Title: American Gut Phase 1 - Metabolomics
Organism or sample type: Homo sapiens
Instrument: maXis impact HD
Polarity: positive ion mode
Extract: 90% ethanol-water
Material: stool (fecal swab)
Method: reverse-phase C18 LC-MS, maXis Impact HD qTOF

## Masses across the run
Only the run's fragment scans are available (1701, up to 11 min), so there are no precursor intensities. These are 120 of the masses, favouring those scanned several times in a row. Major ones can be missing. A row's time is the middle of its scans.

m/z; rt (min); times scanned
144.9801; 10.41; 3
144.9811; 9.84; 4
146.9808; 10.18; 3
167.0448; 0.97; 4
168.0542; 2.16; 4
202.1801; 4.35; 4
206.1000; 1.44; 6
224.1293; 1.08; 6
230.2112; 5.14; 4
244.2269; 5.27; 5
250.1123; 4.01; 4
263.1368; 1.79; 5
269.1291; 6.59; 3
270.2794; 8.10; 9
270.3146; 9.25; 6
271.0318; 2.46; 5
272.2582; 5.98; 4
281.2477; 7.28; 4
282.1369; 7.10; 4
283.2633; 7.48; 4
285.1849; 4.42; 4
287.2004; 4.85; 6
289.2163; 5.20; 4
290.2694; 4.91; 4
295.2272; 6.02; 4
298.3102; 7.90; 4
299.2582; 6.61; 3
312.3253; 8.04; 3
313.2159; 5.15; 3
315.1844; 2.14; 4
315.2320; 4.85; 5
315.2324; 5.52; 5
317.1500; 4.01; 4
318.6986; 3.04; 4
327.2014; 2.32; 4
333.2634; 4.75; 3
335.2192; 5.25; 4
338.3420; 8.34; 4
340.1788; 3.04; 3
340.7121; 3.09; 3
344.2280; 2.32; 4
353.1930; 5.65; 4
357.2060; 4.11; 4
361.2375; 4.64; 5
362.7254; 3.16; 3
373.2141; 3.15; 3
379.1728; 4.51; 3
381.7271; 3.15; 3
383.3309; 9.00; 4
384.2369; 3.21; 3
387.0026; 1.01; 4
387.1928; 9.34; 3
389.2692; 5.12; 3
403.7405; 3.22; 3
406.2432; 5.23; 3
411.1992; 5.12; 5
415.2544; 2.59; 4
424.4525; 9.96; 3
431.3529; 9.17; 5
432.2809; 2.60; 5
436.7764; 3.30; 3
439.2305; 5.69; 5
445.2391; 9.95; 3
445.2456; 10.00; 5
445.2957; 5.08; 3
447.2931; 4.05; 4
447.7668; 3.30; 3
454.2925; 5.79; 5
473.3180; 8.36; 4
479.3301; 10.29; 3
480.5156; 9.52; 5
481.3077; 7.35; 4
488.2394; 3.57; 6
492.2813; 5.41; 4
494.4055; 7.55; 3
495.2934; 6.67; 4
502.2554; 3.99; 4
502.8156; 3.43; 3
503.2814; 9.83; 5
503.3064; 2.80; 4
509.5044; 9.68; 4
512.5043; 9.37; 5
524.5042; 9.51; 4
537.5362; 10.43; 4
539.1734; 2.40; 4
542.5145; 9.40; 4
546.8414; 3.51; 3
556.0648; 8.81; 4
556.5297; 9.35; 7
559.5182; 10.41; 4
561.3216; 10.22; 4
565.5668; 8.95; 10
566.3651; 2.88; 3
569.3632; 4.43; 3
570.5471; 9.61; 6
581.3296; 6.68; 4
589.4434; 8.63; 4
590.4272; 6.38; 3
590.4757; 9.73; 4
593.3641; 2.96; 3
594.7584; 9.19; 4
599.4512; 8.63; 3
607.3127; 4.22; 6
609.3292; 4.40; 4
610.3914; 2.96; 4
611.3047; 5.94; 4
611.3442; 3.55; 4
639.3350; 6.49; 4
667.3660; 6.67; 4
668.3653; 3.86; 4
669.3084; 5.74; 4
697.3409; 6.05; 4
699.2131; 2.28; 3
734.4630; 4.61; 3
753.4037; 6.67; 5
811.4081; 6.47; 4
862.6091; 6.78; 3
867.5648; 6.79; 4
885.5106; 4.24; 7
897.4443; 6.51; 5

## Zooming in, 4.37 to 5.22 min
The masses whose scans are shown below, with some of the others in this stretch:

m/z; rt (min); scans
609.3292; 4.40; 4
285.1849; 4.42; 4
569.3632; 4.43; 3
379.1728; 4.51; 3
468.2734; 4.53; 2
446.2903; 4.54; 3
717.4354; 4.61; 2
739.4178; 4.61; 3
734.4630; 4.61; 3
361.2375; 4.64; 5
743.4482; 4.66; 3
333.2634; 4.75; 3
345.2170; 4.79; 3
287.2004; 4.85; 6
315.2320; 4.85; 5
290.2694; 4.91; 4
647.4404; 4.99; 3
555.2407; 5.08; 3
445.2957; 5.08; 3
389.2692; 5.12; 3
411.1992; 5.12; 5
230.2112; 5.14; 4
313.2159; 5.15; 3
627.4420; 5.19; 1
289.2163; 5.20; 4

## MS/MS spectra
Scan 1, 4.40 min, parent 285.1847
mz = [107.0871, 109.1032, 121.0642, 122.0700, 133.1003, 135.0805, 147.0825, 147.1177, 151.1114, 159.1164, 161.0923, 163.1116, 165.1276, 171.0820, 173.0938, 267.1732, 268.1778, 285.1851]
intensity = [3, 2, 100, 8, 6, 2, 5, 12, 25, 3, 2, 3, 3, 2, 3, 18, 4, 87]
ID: Composition C19H25O2+; not identified further. Class: Steroids and steroid derivatives.
Peaks:
- 285.1851: C19H25O2+ (precursor)
- 267.1732: C19H23O+
- 151.1114: C10H15O+
- 133.1003: C10H13+
- 121.0642: C8H9O+

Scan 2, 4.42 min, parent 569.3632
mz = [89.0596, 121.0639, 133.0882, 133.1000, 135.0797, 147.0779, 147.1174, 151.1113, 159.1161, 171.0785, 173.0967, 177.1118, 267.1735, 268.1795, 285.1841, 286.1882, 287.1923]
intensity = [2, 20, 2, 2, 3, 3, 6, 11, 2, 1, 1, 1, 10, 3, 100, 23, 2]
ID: Composition C38H49O4+; not identified further. Class: Steroids and steroid derivatives.
Peaks:
- 285.1841: C19H25O2+
- 267.1735: C19H23O+
- 151.1113: C10H15O+
- 147.1174: C11H15+
- 121.0639: C8H9O+

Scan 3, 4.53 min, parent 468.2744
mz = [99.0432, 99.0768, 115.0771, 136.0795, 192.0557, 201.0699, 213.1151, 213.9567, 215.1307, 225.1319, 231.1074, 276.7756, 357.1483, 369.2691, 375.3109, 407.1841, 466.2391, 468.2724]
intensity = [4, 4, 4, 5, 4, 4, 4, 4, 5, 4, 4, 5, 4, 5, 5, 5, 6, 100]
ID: Best ion formula, uncertain: C26H39NNaO5+. This ion alone may not settle the call.

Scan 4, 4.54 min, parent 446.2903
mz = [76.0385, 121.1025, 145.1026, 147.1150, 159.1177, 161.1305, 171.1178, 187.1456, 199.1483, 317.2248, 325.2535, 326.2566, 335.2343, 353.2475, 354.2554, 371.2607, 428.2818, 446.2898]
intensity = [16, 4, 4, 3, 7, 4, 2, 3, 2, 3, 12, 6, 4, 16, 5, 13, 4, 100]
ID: Composition C26H40NO5+; not identified further.
Peaks:
- 446.2898: C26H40NO5+ (precursor)
- 354.2554: C24H34O2+•
- 353.2475: C24H33O2+
- 335.2343: C24H31O+
- 325.2535: C23H33O+
- 317.2248: C24H29+
- 199.1483: C15H19+
- 76.0385: C2H6NO2+
Candidates for C26H41NO6 [M+H-H2O]+, with the chance of each:
- 7-oxo-glycodeoxycholate, CC(CCC(=O)NCC(=O)O)C1CCC2C3C(=O)CC4CC(O)CCC4(C)C3CC(O)C12C (0.19)
- none of these (0.81)

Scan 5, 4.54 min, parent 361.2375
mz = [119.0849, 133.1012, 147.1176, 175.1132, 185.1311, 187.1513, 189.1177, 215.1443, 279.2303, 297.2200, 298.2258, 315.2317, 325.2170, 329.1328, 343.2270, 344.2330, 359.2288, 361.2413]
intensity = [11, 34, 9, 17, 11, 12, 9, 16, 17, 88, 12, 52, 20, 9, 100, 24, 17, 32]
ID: Composition C22H33O4+; not identified further.
Peaks:
- 343.2270: C22H31O3+
- 325.2170: C22H29O2+
- 315.2317: C21H31O2+
- 297.2200: C21H29O+
- 279.2303: C18H31O2+
- 185.1311: C14H17+
- 133.1012: C10H13+
- 119.0849: C9H11+

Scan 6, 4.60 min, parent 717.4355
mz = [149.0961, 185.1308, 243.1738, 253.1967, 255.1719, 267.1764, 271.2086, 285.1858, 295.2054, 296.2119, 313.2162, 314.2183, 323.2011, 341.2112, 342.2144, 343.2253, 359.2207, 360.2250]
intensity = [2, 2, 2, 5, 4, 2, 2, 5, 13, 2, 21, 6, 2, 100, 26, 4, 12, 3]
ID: Composition C44H61O8+; not identified further.
Peaks:
- 359.2207: C22H31O4+
- 341.2112: C22H29O3+
- 313.2162: C21H29O2+
- 295.2054: C21H27O+
- 285.1858: C19H25O2+

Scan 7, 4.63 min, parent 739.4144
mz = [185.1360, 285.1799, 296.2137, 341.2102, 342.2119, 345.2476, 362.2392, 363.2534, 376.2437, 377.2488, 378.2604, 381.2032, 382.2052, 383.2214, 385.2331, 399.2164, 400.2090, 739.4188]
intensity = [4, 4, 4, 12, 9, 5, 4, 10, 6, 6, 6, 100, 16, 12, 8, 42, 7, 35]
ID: Best ion formula, uncertain: C44H60NaO8+. This ion alone may not settle the call.
Peaks:
- 739.4188: C44H60NaO8+ (precursor)
- 399.2164: C24H31O5+
- 385.2331: C22H34NaO4+
- 383.2214: C24H31O4+
- 377.2488: C26H33O2+
- 363.2534: C22H35O4+
- 341.2102: C22H29O3+

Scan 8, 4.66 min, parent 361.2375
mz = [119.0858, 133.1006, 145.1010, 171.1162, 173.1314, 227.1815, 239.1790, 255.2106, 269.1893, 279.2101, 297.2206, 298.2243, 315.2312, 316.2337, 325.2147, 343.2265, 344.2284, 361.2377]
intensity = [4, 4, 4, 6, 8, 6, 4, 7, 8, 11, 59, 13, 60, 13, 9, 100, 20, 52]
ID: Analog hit: a known compound | C=CC1(C)CC(O)C2(CCC3C(C)(C(=O)O)CCCC3(C)C2=O)C1 | [M+H]+ | delta +26.0157 | +C2H2. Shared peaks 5, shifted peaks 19. Ion C22H33O4+, neutral C22H32O4. The scaffold is a hypothesis.
Peaks:
- 361.2377: C22H33O4+ (precursor)
- 343.2265: C22H31O3+
- 325.2147: C22H29O2+
- 315.2312: C21H31O2+
- 297.2206: C21H29O+
- 279.2101: C21H27+
- 255.2106: C19H27+
- 173.1314: C13H17+
- 171.1162: C13H15+
- 145.1010: C11H13+
- 133.1006: C10H13+
- 119.0858: C9H11+

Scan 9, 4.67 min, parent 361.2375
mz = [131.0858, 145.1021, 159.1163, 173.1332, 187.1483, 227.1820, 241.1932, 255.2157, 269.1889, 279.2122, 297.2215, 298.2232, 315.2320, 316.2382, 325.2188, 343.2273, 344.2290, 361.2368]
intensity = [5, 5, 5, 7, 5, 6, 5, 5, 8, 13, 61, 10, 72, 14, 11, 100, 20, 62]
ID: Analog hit: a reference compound | C=CC1(C)CC(O)C2(CCC3C(C)(C(=O)O)CCCC3(C)C2=O)C1 | [M+H]+ | delta +26.0157 | +C2H2. 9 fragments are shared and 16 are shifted. That gives C22H32O4 ([M+H]+). The formula is firmer than the structure.
Peaks:
- 361.2368: C22H33O4+ (precursor)
- 343.2273: C22H31O3+
- 315.2320: C21H31O2+
- 297.2215: C21H29O+
- 187.1483: C14H19+
- 173.1332: C13H17+
- 159.1163: C12H15+
- 131.0858: C10H11+

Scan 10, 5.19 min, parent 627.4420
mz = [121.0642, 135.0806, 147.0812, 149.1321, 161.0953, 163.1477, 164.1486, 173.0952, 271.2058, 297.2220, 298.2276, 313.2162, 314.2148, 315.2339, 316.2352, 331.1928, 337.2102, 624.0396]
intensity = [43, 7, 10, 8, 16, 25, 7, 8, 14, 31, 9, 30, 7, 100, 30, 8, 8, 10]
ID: Low-mass fragments fit 163.1477 C12H19+, 149.1321 C11H17+, 135.0806 C9H11O+. No formula scored well. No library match.

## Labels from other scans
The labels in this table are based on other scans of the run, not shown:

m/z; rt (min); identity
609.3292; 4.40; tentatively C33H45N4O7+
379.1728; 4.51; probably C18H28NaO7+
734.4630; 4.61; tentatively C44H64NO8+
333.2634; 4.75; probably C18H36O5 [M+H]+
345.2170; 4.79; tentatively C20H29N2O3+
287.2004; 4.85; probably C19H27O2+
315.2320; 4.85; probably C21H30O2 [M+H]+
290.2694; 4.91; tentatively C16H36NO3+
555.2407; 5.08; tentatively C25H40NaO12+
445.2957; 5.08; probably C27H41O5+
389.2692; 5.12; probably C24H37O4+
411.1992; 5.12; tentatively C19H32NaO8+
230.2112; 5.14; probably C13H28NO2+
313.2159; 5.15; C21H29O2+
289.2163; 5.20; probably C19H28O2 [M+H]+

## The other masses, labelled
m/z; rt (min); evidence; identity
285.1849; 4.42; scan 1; C19H25O2+
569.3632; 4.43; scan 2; C38H49O4+
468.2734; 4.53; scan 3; tentatively C26H39NNaO5+
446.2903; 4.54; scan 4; C26H40NO5+
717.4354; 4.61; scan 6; C44H61O8+
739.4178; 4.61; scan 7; tentatively C44H60NaO8+
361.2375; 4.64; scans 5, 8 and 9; probably C22H32O4 [M+H]+
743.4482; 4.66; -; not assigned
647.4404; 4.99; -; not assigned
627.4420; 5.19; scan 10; not assigned